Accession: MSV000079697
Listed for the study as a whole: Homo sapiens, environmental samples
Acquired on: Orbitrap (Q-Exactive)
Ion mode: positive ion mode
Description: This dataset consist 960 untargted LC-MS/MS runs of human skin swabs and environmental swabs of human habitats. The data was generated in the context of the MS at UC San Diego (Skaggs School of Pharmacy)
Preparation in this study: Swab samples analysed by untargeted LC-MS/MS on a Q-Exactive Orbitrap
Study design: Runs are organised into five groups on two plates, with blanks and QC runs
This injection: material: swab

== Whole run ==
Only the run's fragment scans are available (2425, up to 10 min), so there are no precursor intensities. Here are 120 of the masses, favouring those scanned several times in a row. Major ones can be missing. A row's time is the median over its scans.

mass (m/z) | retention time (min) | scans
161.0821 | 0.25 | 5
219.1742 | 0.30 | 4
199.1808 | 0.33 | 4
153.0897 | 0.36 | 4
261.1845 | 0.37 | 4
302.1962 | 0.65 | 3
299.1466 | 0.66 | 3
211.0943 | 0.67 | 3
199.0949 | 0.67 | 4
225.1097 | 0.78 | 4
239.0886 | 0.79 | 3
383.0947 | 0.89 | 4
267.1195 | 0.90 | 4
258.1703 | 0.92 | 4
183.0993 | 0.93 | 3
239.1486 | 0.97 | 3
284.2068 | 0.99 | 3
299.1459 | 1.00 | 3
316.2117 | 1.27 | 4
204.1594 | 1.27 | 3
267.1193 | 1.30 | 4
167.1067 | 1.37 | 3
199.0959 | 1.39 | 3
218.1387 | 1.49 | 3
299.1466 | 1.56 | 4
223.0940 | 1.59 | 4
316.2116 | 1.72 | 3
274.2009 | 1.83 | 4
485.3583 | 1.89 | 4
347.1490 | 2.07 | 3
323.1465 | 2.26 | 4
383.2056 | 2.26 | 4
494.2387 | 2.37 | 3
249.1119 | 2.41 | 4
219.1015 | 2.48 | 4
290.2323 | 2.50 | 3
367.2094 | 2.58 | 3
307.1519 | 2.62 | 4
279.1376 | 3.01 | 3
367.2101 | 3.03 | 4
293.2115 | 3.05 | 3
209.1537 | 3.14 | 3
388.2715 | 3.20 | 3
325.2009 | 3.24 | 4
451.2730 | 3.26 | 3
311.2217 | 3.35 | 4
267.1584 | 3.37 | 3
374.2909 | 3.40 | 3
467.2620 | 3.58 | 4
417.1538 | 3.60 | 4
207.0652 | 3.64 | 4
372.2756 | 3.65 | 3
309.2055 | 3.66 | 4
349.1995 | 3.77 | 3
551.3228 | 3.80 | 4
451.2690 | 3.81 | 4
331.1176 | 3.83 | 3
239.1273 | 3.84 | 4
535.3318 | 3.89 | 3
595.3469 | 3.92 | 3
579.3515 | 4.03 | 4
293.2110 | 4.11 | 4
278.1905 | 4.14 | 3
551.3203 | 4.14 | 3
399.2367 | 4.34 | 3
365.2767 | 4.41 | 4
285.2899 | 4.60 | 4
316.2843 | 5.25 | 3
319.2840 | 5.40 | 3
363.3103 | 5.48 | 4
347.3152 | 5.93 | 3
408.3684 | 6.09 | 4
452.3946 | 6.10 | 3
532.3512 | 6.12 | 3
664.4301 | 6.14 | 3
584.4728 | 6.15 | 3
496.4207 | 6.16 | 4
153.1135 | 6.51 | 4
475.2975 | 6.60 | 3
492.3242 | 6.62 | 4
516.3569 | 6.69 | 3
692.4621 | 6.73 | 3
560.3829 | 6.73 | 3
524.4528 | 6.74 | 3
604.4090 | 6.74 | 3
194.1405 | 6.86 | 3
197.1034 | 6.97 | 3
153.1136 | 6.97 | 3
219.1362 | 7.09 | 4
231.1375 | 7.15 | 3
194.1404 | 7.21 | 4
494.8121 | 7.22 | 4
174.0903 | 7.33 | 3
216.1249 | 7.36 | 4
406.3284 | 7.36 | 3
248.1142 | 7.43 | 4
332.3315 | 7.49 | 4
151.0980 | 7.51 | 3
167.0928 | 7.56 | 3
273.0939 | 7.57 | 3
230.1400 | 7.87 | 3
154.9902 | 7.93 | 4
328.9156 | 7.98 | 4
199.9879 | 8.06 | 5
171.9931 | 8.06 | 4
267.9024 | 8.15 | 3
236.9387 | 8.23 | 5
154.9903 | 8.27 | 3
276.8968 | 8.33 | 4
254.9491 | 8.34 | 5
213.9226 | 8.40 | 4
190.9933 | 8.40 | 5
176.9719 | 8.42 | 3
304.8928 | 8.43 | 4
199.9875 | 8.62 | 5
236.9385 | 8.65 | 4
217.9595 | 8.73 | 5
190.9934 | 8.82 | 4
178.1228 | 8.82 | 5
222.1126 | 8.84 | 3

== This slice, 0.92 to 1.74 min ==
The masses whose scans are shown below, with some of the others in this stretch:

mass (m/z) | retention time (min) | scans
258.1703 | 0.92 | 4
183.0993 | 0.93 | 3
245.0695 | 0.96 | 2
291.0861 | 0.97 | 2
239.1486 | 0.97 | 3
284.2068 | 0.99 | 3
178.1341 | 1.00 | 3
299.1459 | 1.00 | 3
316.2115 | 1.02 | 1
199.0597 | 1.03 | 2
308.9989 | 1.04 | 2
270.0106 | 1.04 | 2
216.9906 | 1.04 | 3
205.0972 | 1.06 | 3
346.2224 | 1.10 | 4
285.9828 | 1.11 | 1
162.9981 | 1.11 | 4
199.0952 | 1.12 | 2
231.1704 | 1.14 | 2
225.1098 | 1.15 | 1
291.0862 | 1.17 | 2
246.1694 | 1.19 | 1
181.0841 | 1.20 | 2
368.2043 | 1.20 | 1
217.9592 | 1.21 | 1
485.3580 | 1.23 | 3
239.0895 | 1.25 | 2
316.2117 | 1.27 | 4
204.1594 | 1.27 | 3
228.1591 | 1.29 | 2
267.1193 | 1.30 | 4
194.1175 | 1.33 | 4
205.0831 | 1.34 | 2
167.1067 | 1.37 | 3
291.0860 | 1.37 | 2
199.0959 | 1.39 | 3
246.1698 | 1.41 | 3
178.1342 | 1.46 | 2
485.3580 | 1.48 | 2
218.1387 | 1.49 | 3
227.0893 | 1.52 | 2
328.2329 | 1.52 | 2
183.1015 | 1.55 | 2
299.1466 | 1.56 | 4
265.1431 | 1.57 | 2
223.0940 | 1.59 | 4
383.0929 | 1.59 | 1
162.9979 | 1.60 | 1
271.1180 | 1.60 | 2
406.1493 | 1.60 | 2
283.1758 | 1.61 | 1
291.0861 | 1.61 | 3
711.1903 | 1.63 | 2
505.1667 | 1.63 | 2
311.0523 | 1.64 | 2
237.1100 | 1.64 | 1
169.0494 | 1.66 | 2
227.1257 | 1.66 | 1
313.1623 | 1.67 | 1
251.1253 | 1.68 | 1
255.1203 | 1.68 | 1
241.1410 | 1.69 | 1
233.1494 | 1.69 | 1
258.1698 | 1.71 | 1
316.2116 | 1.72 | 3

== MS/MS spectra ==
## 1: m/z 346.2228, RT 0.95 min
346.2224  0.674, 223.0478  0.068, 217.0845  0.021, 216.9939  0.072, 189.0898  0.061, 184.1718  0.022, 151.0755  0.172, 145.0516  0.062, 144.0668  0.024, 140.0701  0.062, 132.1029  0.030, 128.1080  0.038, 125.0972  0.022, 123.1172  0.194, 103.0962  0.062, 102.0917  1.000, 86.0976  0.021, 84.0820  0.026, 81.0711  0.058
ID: Likely formula C17H31NO6 ([M+H]+, ion C17H32NO6+). A better scan would help confirm this. Confidence 0.89.
Possible structures for C17H31NO6 [M+H]+ (probability): CC1(C)CC(O)CC(C)(C)N1CCOC(=O)CCC(=O)OCCO (in silico) (0.13); COC(=O)CC(OCCN1C(C)(C)CC(O)CC1(C)C)C(=O)OC (0.04); other (0.83)
Annotated peaks: 102.0917 C5H12NO+; 123.1172 C9H15+; 140.0701 C7H10NO2+; 151.0755 C9H11O2+; 346.2224 precursor

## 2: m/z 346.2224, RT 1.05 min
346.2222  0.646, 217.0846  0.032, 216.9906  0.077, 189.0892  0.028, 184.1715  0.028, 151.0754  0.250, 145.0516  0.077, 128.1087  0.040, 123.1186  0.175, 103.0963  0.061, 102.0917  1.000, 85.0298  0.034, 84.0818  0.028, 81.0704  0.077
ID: Likely formula C17H31NO6 ([M+H]+, ion C17H32NO6+). A better scan would help confirm this. Confidence 0.92.
Possible structures for C17H31NO6 [M+H]+ (probability): CC1(C)CC(OC(=O)CCC(=O)OCCO)CC(C)(C)N1CCO (in silico) (0.14); CC1(C)CC(OCCOC(=O)CCC(=O)O)CC(C)(C)N1CCO (in silico) (0.05); other (0.81)
Annotated peaks: 81.0704 C6H9+; 102.0917 C5H12NO+; 151.0754 C9H11O2+; 346.2222 precursor

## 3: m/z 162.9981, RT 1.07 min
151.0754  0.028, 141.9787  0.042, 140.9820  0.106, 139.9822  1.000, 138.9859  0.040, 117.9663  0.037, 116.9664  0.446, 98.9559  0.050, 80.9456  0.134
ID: Likely inorganic or metal-containing ion. Confidence 0.80.

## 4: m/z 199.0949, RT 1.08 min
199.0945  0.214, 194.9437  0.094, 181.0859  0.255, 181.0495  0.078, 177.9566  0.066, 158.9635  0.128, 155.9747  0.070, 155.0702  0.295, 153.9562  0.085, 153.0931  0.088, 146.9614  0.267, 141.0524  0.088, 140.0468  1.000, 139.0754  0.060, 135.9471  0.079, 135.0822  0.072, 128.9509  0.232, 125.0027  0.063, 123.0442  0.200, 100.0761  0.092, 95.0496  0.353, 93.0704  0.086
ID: Ion formula probably C8H16NaO4+. Another ion of the same compound would help confirm this. Some main peaks are unassigned, so the spectrum may be mixed.

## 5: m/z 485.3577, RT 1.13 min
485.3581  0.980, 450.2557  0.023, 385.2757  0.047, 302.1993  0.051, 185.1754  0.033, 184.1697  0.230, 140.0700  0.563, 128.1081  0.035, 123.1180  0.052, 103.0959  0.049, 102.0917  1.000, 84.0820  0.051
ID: Likely formula C26H48N2O6 ([M+H]+, ion C26H49N2O6+). Confidence 0.93.
Possible structures for C26H48N2O6 [M+H]+ (probability): CC1(C)CC(OC(=O)CCC(=O)OC2CC(C)(C)N(CCO)C(C)(C)C2)CC(C)(C)N1CCO (0.49); CCON1C(C)(C)CC(OC(=O)CCC(=O)OC2CC(C)(C)N(OCC)C(C)(C)C2)CC1(C)C (0.05); other (0.46)
Annotated peaks: 102.0917 C5H12NO+; 140.0700 C7H10NO2+; 184.1697 C11H22NO+; 485.3581 precursor

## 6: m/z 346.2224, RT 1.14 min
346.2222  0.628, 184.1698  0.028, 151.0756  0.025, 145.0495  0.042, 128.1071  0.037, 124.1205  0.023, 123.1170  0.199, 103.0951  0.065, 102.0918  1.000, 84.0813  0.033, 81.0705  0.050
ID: The ion is C17H32NO6+. Confidence 0.99.
Annotated peaks: 81.0705 C6H9+; 102.0918 C5H12NO+; 123.1170 C9H15+; 145.0495 C6H9O4+; 346.2222 precursor

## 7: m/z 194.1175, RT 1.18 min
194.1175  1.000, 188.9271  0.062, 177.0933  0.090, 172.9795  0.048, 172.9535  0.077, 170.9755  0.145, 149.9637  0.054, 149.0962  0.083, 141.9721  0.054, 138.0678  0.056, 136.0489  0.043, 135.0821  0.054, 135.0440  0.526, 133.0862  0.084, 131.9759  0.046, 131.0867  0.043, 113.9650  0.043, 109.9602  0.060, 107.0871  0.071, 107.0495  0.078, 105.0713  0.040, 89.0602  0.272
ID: The ion is C11H16NO2+. Confidence 0.99.
Annotated peaks: 107.0495 C7H7O+ loss of C4H9NO; 135.0440 C8H7O2+ loss of C3H9N; 138.0678 C8H10O2+•; 149.0962 C10H13O+ loss of CH3NO; 194.1175 precursor

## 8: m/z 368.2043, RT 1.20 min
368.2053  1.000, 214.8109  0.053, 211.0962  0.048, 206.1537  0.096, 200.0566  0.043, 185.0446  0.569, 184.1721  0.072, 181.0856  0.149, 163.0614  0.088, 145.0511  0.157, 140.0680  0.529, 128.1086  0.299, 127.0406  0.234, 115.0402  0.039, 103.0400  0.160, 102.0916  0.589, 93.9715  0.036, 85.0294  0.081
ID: Likely formula C17H31NO6 ([M+Na]+, ion C17H31NNaO6+). Another ion of the same compound would help confirm this. Confidence 0.92.
Annotated peaks: 85.0294 C4H5O2+; 102.0916 C5H12NO+; 103.0400 C4H7O3+; 140.0680 C5H11NNaO2+; 181.0856 C10H13O3+; 185.0446 C8H9O5+; 206.1537 C13H20NO+; 211.0962 C11H15O4+; 368.2053 precursor

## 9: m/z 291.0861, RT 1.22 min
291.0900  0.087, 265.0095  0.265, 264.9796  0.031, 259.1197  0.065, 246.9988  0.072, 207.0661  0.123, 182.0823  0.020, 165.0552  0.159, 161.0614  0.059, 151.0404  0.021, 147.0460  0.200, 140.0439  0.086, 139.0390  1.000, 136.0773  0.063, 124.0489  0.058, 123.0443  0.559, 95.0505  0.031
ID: [M+H]+ of epicatechin (C15H14O6); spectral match. Oc1cc(O)c2c(c1)OC(c1ccc(O)c(O)c1)C(O)C2 Could also be 3`,4,4`,5,7-Pentahydroxyflavan (Oc1cc(O)c2c(c1)OC(c1ccc(O)c(O)c1)CC2O). (Flavonoids).
Annotated peaks: 123.0443 C7H7O2+; 139.0390 C7H7O3+; 165.0552 C9H9O3+; 207.0661 C11H11O4+ loss of C4H4O2

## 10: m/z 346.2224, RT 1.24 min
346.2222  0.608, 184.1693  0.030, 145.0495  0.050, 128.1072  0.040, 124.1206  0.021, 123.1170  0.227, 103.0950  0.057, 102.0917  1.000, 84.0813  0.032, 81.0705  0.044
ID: The ion is C17H32NO6+. Confidence 0.99.
Annotated peaks: 81.0705 C6H9+; 102.0917 C5H12NO+; 123.1170 C9H15+; 128.1072 C7H14NO+; 145.0495 C6H9O4+; 346.2222 precursor

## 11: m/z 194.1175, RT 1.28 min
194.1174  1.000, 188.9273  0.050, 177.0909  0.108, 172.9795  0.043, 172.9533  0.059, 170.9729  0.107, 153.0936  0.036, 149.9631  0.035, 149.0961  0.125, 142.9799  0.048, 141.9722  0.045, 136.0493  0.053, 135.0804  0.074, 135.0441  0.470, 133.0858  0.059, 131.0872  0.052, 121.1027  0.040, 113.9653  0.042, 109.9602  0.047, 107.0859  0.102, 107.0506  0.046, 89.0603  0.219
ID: The ion is C11H16NO2+. Confidence 0.99.
Annotated peaks: 107.0859 C8H11+ loss of C3H5NO2; 135.0441 C8H7O2+ loss of C3H9N; 135.0804 C9H11O+ loss of C2H5NO; 149.0961 C10H13O+ loss of CH3NO; 177.0909 C11H13O2+ loss of NH3; 194.1174 precursor

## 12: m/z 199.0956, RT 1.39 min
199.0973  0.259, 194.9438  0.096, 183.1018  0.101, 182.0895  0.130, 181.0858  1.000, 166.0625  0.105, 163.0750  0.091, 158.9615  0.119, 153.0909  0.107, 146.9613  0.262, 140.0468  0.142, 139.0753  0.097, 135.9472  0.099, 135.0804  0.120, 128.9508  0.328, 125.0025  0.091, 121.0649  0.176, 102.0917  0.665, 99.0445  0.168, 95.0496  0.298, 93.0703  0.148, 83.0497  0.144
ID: Likely formula C10H14O4 ([M+H]+, ion C10H15O4+). Confidence 0.93.
Annotated peaks: 83.0497 C5H7O+; 93.0703 C7H9+; 95.0496 C6H7O+; 99.0445 C5H7O2+; 121.0649 C8H9O+ loss of C2H6O3; 135.0804 C9H11O+ loss of CH2O2 + H2O; 139.0753 C8H11O2+ loss of C2H4O2; 140.0468 C7H8O3+•; 153.0909 C9H13O2+ loss of CH2O2; 163.0750 C10H11O2+ loss of 2 H2O; 166.0625 C9H10O3+•; 181.0858 C10H13O3+ loss of H2O; 199.0973 precursor

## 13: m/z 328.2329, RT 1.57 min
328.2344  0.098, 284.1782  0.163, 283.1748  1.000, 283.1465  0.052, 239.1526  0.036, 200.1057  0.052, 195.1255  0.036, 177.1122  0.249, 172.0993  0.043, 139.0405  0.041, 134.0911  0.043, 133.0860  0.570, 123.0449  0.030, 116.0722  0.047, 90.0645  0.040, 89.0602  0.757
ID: Tentatively CCOCCOCCOCCOCCOCCOCCO (C14H30O7, [M+NH4]+). Confidence 0.62. Class: Organooxygen compounds.
Possible structures for C14H30O7 [M+NH4]+ (probability): CCOCCOCCOCCOCCOCCOCCO (0.62); other (0.38)
Annotated peaks: 89.0602 C4H9O2+; 133.0860 C6H13O3+; 177.1122 C8H17O4+; 283.1748 C12H27O7+ loss of C2H7N; 328.2344 precursor

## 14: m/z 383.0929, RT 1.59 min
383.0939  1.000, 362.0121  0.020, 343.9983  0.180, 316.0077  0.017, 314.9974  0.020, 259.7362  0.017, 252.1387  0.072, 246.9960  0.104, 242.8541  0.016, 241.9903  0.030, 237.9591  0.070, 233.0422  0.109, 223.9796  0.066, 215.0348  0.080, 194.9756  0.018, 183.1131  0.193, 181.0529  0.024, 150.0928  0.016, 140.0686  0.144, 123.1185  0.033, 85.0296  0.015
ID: Ion formula probably C15H20NaO10+. A better scan would help confirm this.

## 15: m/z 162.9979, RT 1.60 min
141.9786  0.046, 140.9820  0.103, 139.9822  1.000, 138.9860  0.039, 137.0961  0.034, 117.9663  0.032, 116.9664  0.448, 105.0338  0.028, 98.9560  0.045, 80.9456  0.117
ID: Likely inorganic or metal-containing ion. Confidence 0.80.

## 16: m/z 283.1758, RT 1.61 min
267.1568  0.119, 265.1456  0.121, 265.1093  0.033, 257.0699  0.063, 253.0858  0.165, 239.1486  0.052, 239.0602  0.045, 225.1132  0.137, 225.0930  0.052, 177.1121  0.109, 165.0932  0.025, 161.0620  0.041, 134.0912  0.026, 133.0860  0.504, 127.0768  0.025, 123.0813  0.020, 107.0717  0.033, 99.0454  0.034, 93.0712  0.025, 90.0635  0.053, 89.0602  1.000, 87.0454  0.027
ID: [M+H]+ of C12H26O7, probably Hexaethylene glycol, OCCOCCOCCOCCOCCOCCO. Confidence 0.89. Class: Organooxygen compounds. A better scan would help confirm this.
Possible structures for C12H26O7 [M+H]+ (probability): Hexaethylene glycol, OCCOCCOCCOCCOCCOCCO (0.89); other (0.11)
Annotated peaks: 89.0602 C4H9O2+ (piece *CCOCCO); 133.0860 C6H13O3+ (piece *CCOCCOCCO); 177.1121 C8H17O4+ (piece *CCOCCOCCOCCO); 239.1486 C10H23O6+ loss of C2H4O

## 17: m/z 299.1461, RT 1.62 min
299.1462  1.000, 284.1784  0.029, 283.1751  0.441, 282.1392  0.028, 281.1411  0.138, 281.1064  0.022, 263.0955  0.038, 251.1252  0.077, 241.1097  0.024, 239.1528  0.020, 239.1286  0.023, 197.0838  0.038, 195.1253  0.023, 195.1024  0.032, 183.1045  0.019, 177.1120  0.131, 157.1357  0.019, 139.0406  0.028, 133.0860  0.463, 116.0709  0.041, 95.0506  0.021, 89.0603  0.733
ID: Likely formula C13H24O6 ([M+Na]+, ion C13H24NaO6+). A better scan would help confirm this. Confidence 0.84.
Annotated peaks: 89.0603 C4H9O2+; 133.0860 C6H13O3+; 177.1120 C8H17O4+; 195.1024 C11H15O3+; 251.1252 C12H20NaO4+ loss of CH4O2; 299.1462 precursor

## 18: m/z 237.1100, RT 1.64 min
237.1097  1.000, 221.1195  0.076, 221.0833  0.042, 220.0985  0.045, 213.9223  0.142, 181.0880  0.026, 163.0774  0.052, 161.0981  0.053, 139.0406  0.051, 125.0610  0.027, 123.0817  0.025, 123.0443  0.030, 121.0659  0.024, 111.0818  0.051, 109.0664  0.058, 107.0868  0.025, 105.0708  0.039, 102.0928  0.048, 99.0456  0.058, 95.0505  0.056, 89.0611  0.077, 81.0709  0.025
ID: Likely formula C11H18O4 ([M+Na]+, ion C11H18NaO4+).

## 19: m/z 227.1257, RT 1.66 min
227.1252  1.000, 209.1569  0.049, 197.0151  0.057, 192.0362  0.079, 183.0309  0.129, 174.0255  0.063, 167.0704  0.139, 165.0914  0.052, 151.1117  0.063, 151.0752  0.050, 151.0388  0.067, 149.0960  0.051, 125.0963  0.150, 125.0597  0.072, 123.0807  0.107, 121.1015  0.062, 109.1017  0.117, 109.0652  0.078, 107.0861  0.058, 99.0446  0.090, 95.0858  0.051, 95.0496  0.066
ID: The ion is C10H20NaO4+. Possibly formed in the source.

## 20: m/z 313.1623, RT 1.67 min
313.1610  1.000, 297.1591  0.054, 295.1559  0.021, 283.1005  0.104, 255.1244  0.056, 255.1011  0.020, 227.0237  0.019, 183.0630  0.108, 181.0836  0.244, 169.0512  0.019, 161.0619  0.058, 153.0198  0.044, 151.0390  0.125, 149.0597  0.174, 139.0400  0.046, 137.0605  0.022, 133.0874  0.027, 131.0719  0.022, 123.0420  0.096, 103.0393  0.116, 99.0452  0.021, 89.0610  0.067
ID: Small ions: 103.0393 C4H7O3+. No formula scored well. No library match.

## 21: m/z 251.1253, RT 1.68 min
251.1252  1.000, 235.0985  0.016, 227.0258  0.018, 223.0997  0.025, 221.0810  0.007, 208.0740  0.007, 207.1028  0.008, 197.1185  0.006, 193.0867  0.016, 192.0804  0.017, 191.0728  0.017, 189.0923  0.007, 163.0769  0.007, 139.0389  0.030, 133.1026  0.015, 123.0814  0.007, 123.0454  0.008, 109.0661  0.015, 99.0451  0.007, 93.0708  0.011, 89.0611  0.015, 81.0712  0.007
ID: Likely formula C12H20O4 ([M+Na]+, ion C12H20NaO4+).

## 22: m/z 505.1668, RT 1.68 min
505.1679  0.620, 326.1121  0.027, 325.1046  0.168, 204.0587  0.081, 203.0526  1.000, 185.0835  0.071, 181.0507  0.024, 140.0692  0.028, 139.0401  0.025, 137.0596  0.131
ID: [M+Na]+ of C23H30O11; a weak lead is Hovetrichoside A, COc1cc(C(CO)C(OC2OC(CO)C(O)C(O)C2O)c2ccc(O)c(OC)c2)ccc1O or something close to it. Confidence 0.61. Class: Stilbenes.
Annotated peaks: 137.0596 C8H9O2+; 203.0526 C6H12NaO6+; 325.1046 C17H18NaO5+; 505.1679 precursor

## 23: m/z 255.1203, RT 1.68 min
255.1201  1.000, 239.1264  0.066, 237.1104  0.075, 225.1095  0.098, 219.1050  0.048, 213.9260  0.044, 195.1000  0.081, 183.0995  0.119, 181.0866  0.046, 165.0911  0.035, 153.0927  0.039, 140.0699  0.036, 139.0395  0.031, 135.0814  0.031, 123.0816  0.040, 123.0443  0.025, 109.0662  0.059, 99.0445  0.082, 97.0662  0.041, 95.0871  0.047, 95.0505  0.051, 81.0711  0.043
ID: Ion formula probably C11H20NaO5+. Another ion of the same compound would help confirm this.

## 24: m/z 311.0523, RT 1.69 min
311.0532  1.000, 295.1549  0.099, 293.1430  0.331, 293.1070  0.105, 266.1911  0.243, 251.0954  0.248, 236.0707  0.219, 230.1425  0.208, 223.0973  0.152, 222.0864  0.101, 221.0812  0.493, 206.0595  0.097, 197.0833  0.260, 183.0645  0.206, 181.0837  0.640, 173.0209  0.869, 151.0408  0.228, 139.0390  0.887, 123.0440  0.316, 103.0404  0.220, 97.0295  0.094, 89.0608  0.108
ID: The ion is C15H12NaO6+. Another ion of the same compound would help confirm this.

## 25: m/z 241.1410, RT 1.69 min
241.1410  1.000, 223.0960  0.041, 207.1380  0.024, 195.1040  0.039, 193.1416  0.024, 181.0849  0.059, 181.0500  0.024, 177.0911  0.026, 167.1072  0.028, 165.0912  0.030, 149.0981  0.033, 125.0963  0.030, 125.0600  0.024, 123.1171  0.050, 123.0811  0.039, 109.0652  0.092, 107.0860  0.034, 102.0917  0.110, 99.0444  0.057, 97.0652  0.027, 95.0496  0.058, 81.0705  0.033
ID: Ion formula probably C11H22NaO4+. A better scan would help confirm this.

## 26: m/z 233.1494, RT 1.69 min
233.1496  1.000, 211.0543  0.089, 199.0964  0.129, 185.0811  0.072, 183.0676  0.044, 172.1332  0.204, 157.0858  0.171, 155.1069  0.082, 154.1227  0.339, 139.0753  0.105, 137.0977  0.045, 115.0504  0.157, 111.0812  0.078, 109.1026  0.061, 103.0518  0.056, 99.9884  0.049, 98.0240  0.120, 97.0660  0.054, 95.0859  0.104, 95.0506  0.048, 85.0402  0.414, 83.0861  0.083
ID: Likely formula C10H20N2O4 ([M+H]+, ion C10H21N2O4+). Confidence 0.79.
Annotated peaks: 83.0861 C6H11+; 85.0402 C3H5N2O+; 95.0859 C7H11+; 98.0240 C4H4NO2+; 111.0812 C7H11O+; 115.0504 C4H7N2O2+; 139.0753 C8H11O2+; 154.1227 C9H16NO+ loss of CH5NO3; 155.1069 C9H15O2+ loss of CH6N2O2; 157.0858 C8H13O3+ loss of C2H8N2O; 172.1332 C9H18NO2+ loss of CH3NO2; 233.1496 precursor

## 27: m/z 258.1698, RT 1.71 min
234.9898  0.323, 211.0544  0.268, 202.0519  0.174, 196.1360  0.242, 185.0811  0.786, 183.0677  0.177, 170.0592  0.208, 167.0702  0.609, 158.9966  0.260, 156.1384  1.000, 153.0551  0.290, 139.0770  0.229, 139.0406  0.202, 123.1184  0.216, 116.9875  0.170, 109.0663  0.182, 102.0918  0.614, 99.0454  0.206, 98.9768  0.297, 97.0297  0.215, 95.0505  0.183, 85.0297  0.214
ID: The ion is C13H24NO4+. A better scan would help confirm this. Some main peaks are unassigned, so the spectrum may be mixed.

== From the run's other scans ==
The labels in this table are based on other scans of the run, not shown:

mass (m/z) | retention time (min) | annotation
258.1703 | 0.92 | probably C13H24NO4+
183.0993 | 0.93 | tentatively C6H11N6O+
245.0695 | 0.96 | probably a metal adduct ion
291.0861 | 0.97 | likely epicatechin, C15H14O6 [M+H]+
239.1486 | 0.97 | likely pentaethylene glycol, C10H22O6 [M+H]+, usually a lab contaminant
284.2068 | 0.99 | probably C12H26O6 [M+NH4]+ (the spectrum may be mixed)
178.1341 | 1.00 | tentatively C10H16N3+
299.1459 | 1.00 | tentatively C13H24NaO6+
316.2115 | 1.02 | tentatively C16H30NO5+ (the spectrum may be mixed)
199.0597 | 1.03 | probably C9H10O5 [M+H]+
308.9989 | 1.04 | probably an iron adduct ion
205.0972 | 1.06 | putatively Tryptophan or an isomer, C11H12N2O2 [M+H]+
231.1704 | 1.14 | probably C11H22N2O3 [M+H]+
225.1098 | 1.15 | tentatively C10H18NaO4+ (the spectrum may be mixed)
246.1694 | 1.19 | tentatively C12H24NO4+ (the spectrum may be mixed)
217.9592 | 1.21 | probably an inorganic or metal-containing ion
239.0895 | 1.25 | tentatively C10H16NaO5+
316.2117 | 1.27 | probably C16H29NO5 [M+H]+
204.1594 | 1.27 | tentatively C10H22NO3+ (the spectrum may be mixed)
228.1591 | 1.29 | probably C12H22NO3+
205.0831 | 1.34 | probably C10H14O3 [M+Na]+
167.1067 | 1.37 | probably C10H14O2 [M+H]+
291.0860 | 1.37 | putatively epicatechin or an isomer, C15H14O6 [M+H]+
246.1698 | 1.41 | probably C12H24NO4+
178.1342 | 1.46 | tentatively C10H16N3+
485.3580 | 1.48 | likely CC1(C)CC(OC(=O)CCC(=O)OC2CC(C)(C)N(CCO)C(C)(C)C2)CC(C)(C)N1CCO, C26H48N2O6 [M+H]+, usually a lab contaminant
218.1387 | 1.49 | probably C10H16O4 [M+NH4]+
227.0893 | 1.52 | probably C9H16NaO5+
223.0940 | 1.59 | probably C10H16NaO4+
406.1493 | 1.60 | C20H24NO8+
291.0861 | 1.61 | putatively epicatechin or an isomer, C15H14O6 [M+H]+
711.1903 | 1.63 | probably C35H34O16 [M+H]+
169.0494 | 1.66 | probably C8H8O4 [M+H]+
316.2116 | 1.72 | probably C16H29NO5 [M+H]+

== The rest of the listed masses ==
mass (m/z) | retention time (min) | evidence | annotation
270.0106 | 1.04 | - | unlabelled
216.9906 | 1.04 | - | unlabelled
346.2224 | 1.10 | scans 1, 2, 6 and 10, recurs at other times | probably C17H31NO6 [M+H]+ (perhaps background, or a peak's tail)
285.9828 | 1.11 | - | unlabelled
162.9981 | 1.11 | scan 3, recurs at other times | probably an inorganic or metal-containing ion (perhaps background, or a peak's tail)
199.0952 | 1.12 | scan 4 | tentatively C8H16NaO4+ (the spectrum may be mixed)
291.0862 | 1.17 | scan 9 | putatively epicatechin or an isomer, C15H14O6 [M+H]+
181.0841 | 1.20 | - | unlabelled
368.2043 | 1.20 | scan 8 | probably C17H31NO6 [M+Na]+
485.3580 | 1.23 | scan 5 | probably C26H48N2O6 [M+H]+
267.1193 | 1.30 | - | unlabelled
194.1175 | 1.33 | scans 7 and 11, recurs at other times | C11H16NO2+ (perhaps background, or a peak's tail)
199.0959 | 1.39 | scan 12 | probably C10H14O4 [M+H]+
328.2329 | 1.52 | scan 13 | tentatively CCOCCOCCOCCOCCOCCOCCO, C14H30O7 [M+NH4]+, usually a lab contaminant
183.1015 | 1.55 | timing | probably [M+H-H2O]+ of the molecule that gives 218.1387 (C10H16O4)
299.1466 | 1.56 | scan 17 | probably C13H24O6 [M+Na]+
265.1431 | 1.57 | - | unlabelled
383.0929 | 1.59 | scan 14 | tentatively C15H20NaO10+
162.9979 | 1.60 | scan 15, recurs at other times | probably an inorganic or metal-containing ion (perhaps background, or a peak's tail)
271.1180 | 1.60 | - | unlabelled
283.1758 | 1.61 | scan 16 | likely Hexaethylene glycol, C12H26O7 [M+H]+, usually a lab contaminant
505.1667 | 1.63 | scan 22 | tentatively Hovetrichoside A or an isomer, C23H30O11 [M+Na]+
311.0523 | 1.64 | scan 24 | probably C15H12NaO6+
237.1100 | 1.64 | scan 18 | probably C11H18O4 [M+Na]+
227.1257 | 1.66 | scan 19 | probably C10H20NaO4+
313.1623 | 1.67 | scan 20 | unlabelled
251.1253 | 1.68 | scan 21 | probably C12H20O4 [M+Na]+
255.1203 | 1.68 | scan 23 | tentatively C11H20NaO5+
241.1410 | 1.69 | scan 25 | tentatively C11H22NaO4+
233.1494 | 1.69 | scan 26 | probably C10H20N2O4 [M+H]+
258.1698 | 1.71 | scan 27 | probably C13H24NO4+ (the spectrum may be mixed)

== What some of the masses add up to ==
- At 1.49 min, 2 masses probably come from one molecule, C10H16O4: 218.1387 [M+NH4]+ and 183.1015 [M+H-H2O]+.